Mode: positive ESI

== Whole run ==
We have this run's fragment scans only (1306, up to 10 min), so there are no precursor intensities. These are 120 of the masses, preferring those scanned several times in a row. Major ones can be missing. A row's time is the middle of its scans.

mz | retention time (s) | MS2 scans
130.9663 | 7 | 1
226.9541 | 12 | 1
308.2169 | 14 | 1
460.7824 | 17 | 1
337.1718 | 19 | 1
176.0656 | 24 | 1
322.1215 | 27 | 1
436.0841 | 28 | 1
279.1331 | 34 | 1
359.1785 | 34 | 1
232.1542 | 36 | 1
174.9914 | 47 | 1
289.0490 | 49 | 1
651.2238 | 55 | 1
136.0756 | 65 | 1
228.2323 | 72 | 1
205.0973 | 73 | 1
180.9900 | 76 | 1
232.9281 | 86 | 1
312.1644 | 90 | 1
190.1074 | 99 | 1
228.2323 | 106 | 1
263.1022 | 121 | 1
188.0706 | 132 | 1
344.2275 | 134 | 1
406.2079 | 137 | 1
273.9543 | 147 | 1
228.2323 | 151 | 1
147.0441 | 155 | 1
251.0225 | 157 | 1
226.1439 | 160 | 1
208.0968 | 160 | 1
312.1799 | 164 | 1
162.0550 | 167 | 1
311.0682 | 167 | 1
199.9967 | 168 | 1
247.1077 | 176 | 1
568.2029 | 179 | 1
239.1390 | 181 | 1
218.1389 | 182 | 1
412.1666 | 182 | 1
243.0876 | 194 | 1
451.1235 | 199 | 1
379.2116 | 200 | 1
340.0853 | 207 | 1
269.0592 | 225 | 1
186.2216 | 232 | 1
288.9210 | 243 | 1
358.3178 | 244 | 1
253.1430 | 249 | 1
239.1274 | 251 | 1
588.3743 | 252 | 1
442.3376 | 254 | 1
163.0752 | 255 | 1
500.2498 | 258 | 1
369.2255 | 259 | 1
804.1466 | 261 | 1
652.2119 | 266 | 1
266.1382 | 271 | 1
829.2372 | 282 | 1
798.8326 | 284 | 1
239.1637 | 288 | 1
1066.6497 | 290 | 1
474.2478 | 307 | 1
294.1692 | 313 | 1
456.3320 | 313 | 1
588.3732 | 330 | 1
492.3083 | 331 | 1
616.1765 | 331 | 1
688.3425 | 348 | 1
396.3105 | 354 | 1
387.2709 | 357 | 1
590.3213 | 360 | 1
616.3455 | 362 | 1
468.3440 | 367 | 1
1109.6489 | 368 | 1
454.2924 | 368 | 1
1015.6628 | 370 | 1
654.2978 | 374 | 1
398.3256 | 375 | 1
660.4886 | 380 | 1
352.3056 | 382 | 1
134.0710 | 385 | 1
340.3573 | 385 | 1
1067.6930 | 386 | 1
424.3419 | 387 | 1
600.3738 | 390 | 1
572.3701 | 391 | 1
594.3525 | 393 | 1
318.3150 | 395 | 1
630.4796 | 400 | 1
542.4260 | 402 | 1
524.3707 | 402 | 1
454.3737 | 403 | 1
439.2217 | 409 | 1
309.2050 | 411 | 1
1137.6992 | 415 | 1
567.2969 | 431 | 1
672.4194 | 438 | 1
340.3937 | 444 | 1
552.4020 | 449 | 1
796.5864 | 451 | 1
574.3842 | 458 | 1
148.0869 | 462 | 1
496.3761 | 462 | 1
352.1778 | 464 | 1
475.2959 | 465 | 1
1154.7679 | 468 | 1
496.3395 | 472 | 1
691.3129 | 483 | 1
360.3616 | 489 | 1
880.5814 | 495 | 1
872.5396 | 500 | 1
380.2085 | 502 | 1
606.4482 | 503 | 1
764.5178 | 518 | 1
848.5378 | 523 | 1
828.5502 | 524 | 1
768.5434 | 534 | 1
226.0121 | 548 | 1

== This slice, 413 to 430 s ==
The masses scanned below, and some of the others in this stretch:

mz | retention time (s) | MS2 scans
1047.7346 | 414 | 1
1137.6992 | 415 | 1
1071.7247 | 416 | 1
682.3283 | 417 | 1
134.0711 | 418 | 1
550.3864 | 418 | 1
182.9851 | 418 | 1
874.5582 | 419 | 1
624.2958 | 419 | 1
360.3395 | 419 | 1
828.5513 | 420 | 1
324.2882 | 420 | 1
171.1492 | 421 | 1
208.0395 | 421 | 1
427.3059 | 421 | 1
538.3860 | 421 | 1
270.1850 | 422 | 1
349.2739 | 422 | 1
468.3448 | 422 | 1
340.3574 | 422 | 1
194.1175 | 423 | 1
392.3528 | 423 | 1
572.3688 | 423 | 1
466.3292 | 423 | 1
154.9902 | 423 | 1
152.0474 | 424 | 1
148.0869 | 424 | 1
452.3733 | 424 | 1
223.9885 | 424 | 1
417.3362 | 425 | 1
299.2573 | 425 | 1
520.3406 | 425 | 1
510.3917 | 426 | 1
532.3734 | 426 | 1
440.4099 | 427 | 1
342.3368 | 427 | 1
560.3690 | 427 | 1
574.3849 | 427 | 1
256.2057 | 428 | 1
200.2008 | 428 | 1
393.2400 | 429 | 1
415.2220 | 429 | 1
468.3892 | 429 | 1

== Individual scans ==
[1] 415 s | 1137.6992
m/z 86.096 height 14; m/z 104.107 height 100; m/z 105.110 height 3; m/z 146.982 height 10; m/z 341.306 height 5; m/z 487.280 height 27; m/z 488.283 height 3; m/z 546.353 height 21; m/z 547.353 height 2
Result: By mass alone: 104.107 C5H14NO+, 86.096 C5H12N+.

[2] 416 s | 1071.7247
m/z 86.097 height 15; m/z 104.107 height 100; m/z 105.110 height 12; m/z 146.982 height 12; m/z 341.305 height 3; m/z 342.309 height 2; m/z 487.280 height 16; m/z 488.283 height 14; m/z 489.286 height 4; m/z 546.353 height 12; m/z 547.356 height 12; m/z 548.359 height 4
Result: Best ion formula, uncertain: C52H108N2NaO14P2+. The selected precursor is its M+2 isotope peak.

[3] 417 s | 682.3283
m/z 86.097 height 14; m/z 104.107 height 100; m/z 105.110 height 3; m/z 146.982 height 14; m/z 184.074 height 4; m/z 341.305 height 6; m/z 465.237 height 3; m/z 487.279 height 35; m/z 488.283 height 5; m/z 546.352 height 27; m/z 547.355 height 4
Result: By mass alone: 104.107 C5H14NO+, 86.097 C5H12N+.

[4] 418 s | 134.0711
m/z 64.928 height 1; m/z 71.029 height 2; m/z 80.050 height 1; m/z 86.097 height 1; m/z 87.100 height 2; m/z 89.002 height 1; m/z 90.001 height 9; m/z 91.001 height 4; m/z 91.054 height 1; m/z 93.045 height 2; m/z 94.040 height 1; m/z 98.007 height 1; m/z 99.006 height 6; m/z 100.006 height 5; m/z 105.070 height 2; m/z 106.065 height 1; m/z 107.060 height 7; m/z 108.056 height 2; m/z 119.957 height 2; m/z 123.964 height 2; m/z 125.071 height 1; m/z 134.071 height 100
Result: Best ion formula, uncertain: C7H8N3+.

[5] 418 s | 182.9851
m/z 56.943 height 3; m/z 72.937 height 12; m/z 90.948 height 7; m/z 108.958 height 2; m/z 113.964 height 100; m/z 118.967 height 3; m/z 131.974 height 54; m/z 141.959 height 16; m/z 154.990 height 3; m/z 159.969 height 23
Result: Reads as inorganic or metal-containing ion.

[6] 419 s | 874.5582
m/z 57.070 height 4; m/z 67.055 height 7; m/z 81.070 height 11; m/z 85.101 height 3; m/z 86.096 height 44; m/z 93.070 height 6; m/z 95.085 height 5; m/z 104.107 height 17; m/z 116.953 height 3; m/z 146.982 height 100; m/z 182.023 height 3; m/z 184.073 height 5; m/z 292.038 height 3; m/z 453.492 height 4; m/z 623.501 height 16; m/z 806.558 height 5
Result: By mass alone: 104.107 C5H14NO+, 93.070 C7H9+, 86.096 C5H12N+, 81.070 C6H9+, 67.055 C5H7+.

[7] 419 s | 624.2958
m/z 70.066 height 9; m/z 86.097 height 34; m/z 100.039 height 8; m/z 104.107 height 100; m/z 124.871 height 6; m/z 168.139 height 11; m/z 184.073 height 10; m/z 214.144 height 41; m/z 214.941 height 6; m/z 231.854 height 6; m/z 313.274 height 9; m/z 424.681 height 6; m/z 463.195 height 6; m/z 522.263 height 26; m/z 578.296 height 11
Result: By mass alone: 104.107 C5H14NO+, 100.039 C4H6NO2+, 86.097 C5H12N+, 70.066 C4H8N+. Tentative formulas, best first: C38H42NO7+, score 0.45.

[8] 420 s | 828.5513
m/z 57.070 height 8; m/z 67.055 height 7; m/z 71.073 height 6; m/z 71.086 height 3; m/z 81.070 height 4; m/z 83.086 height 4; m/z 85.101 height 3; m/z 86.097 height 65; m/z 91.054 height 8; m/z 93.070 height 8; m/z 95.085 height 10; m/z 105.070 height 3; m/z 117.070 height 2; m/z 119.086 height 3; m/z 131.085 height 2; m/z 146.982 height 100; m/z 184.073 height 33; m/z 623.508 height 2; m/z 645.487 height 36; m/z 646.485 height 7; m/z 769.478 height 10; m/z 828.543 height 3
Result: C46H80NNaO8P+; most likely C46H80NO8P as [M+Na]+. No structure assigned.
Assigned peaks:
m/z 57.070 C4H9+
m/z 67.055 C5H7+
m/z 86.097 C5H12N+
m/z 91.054 C7H7+
m/z 93.070 C7H9+
m/z 95.085 C7H11+
m/z 146.982 C2H5NaO4P+
m/z 769.478 C43H71NaO8P+ loss of C3H9N
m/z 828.543 C46H80NNaO8P+ precursor

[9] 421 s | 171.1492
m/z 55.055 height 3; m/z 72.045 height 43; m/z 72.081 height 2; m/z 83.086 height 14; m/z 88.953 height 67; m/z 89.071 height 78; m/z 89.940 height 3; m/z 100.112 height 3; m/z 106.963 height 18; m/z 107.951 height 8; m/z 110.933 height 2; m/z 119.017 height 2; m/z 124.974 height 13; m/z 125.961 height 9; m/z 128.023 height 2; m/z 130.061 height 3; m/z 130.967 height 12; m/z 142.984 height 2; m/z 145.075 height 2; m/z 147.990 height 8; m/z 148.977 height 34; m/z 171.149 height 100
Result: C9H19N2O+; most likely C9H18N2O as [M+H]+. No structure assigned.

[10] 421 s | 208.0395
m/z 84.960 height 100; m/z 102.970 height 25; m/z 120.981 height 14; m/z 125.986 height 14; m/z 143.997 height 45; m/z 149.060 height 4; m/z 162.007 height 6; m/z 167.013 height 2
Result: Likely calcium adduct ion: CaC7H10N3O2+.

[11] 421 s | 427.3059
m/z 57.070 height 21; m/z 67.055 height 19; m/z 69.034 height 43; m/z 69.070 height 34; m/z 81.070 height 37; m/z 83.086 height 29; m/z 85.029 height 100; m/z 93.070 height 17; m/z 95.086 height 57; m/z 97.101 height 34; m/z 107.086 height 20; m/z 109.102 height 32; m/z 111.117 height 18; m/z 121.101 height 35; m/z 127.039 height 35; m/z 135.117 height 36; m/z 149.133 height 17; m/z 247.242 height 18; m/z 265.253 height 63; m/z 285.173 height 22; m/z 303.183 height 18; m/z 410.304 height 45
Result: Precursor loses C6H10O5 to 265.253, C6H12O6 to 247.242. By mass alone: 149.133 C11H17+, 135.117 C10H15+, 127.039 C6H7O3+, 121.101 C9H13+, 111.117 C8H15+, 109.102 C8H13+, 107.086 C8H11+, 97.101 C7H13+, 95.086 C7H11+, 93.070 C7H9+, 85.029 C4H5O2+, 83.086 C6H11+, 81.070 C6H9+, 69.070 C5H9+, 69.034 C4H5O+, 67.055 C5H7+, 57.070 C4H9+.

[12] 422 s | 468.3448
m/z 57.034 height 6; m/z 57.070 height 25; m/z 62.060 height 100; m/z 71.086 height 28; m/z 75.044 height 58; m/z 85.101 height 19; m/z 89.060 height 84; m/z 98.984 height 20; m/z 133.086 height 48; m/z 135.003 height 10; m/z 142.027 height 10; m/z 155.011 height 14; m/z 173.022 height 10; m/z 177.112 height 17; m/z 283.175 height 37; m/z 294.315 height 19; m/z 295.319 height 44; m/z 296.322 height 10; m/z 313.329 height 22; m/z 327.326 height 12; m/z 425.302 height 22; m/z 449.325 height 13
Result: Tentatively the lipid LPE O-18:0 (C23H50NO6P, [M+H]+).
Assigned peaks:
m/z 57.034 C3H5O+
m/z 57.070 C4H9+
m/z 62.060 C2H8NO+
m/z 71.086 C5H11+
m/z 75.044 C3H7O2+
m/z 85.101 C6H13+
m/z 98.984 H4O4P+
m/z 142.027 C2H9NO4P+
m/z 155.011 C3H8O5P+
m/z 173.022 C3H10O6P+
m/z 294.315 C20H40N+
m/z 327.326 C21H43O2+
m/z 425.302 C21H46O6P+ loss of C2H5N

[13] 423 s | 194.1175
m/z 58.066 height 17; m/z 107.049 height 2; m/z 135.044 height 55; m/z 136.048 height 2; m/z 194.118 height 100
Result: [M]+ of C11H16NO2; best candidate, uncertain: (4-carboxyphenyl)methyl-trimethylazanium, C[N+](C)(C)Cc1ccc(C(=O)O)cc1.
Ranked candidates for C11H16NO2 [M]+:
(4-carboxyphenyl)methyl-trimethylazanium, C[N+](C)(C)Cc1ccc(C(=O)O)cc1: 0.58
(3-carboxyphenyl)methyl-trimethylazanium, C[N+](C)(C)Cc1cccc(C(=O)O)c1: 0.06
none of these: 0.36
Assigned peaks:
m/z 58.066 C3H8N+
m/z 107.049 C7H7O+ loss of C4H9NO
m/z 135.044 C8H7O2+ loss of C3H9N
m/z 194.118 C11H16NO2+ precursor

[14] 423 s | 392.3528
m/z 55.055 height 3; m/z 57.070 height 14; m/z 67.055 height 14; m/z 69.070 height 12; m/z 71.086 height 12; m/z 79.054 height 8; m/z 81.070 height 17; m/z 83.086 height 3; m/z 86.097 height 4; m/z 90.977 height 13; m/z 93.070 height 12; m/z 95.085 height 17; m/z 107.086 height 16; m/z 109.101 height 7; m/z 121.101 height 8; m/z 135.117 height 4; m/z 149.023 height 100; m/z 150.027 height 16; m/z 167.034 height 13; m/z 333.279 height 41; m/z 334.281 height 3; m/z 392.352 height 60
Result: Composition C25H46NO2+; not identified further.
Assigned peaks:
m/z 57.070 C4H9+
m/z 67.055 C5H7+
m/z 69.070 C5H9+
m/z 71.086 C5H11+
m/z 79.054 C6H7+
m/z 81.070 C6H9+
m/z 93.070 C7H9+
m/z 95.085 C7H11+
m/z 107.086 C8H11+
m/z 109.101 C8H13+
m/z 121.101 C9H13+
m/z 333.279 C22H37O2+ loss of C3H9N
m/z 392.352 C25H46NO2+ precursor

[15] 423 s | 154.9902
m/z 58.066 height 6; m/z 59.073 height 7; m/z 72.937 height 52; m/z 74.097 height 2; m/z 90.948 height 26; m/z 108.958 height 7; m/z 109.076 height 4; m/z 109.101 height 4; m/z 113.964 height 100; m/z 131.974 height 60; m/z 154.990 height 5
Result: Reads as inorganic or metal-containing ion.

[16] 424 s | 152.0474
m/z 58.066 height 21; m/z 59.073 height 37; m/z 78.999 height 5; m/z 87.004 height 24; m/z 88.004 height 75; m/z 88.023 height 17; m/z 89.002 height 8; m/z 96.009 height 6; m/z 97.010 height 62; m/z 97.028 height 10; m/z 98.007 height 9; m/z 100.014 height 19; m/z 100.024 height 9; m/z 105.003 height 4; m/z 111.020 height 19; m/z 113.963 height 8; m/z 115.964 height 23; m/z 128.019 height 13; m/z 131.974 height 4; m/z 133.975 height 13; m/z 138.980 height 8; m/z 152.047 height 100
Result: By mass alone: 97.028 C5H5O2+, 58.066 C3H8N+.

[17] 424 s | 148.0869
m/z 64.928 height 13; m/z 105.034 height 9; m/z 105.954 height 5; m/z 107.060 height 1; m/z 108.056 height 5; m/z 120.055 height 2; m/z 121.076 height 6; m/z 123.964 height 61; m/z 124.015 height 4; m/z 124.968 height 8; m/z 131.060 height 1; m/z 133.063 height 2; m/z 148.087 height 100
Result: Best ion formula, uncertain: C8H10N3+. A better scan would help confirm this.

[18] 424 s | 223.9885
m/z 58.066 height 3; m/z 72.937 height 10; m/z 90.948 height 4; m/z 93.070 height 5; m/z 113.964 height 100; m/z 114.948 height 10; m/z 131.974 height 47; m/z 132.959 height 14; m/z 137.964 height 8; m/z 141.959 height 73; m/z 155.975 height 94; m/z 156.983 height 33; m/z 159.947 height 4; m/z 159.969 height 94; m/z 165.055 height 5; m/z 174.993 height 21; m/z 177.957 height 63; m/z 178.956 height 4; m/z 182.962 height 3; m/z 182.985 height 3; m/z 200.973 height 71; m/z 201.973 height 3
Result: Reads as inorganic or metal-containing ion.

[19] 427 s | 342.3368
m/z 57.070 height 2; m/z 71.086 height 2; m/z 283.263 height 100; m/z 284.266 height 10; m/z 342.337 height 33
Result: [M]+ of C21H44NO2; a weak lead is hexadecanoylcholine, CCCCCCCCCCCCCCCC(=O)OCC[N+](C)(C)C or something close to it. Class: Organonitrogen compounds.
Assigned peaks:
m/z 283.263 C18H35O2+ loss of C3H9N
m/z 342.337 C21H44NO2+ precursor

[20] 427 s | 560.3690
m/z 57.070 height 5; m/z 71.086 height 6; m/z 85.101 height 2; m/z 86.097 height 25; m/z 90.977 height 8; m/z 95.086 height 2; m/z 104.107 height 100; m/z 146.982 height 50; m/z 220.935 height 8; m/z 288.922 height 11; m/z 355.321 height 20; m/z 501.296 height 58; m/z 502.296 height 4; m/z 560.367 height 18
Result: Probably LPC 19:0, C27H56NO7P, as [M+Na]+.
Assigned peaks:
m/z 57.070 C4H9+
m/z 71.086 C5H11+
m/z 86.097 C5H12N+
m/z 104.107 C5H14NO+
m/z 146.982 C2H5NaO4P+
m/z 355.321 C22H43O3+
m/z 501.296 C24H47NaO7P+ loss of C3H9N
m/z 560.367 C27H56NNaO7P+ precursor

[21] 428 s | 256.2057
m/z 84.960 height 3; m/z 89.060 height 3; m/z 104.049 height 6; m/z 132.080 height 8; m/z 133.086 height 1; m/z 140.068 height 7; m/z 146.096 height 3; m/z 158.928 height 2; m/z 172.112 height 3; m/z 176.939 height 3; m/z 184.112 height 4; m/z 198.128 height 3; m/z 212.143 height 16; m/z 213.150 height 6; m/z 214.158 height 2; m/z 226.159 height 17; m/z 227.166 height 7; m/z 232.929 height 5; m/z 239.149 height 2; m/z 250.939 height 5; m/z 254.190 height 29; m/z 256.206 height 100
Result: Best ion formula, uncertain: C18H26N+.

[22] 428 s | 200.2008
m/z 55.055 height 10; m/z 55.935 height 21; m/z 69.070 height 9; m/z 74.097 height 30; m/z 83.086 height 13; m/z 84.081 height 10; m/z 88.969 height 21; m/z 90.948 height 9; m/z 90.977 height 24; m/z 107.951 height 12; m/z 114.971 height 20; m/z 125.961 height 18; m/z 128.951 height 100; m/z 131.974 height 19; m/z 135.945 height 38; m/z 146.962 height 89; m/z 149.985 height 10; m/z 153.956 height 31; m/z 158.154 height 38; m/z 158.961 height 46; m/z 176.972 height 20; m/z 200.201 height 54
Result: C12H26NO+; most likely C12H25NO as [M+H]+. No structure assigned. Much of the strong signal is not assigned to this ion.

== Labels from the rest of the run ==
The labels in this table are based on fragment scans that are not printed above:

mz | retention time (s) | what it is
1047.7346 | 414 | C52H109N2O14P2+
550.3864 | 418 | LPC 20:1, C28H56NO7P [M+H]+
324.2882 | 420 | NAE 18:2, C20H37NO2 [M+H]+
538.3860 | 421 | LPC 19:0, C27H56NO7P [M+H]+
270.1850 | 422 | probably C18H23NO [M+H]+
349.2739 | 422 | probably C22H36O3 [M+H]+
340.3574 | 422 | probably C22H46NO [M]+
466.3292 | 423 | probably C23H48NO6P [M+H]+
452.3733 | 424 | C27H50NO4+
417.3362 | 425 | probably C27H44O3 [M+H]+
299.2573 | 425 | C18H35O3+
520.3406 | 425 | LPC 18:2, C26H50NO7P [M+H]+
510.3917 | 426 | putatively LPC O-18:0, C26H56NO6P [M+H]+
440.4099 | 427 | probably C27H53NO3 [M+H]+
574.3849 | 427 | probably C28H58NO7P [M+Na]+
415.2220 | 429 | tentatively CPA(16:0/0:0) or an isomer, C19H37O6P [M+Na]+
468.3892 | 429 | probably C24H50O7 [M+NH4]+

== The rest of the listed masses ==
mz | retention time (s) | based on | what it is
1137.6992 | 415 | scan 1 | unknown
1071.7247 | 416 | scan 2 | perhaps an isotope peak of C52H108N2NaO14P2+
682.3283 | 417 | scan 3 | unknown
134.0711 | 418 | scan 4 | tentatively C7H8N3+
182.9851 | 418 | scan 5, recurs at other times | probably an inorganic or metal-containing ion (perhaps background, or a peak's tail)
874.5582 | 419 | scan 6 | unknown
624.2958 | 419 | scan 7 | unknown
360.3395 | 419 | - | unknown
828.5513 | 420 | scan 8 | probably C46H80NO8P [M+Na]+
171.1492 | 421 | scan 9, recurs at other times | probably C9H18N2O [M+H]+ (perhaps background, or a peak's tail)
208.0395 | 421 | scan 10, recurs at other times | probably a calcium adduct ion (perhaps background, or a peak's tail)
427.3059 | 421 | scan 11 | unknown
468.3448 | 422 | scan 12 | tentatively LPE O-18:0, C23H50NO6P [M+H]+
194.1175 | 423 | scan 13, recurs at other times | tentatively (4-carboxyphenyl)methyl-trimethylazanium, C11H16NO2 [M]+, usually a lab contaminant (perhaps background, or a peak's tail)
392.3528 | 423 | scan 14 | C25H46NO2+
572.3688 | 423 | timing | probably [M+Na]+ of the molecule that gives 550.3864 (LPC 20:1)
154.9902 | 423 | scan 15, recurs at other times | probably an inorganic or metal-containing ion (perhaps background, or a peak's tail)
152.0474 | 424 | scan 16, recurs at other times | unknown (perhaps background, or a peak's tail)
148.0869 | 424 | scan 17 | tentatively C8H10N3+
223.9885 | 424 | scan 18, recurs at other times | probably an inorganic or metal-containing ion (perhaps background, or a peak's tail)
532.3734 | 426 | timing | probably [M+Na]+ of the molecule that gives 510.3917 (putatively LPC O-18:0)
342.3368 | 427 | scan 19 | tentatively hexadecanoylcholine or an isomer, C21H44NO2 [M]+
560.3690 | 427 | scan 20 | likely LPC 19:0, C27H56NO7P [M+Na]+
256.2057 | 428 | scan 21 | tentatively C18H26N+
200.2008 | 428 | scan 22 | probably C12H25NO [M+H]+ (the spectrum may be mixed)
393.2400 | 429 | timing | probably [M+H]+ of the molecule that gives 415.2220 (tentatively CPA(16:0/0:0) or an isomer)

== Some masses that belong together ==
- At 418 s, 2 masses probably come from one molecule, LPC 20:1 (C28H56NO7P): 550.3864 [M+H]+ and 572.3688 [M+Na]+.
- At 426 s, 2 masses probably come from one molecule, putatively LPC O-18:0 (C26H56NO6P): 510.3917 [M+H]+ and 532.3734 [M+Na]+.
- At 429 s, 2 masses probably come from one molecule, tentatively CPA(16:0/0:0) or an isomer (C19H37O6P): 415.2220 [M+Na]+ and 393.2400 [M+H]+.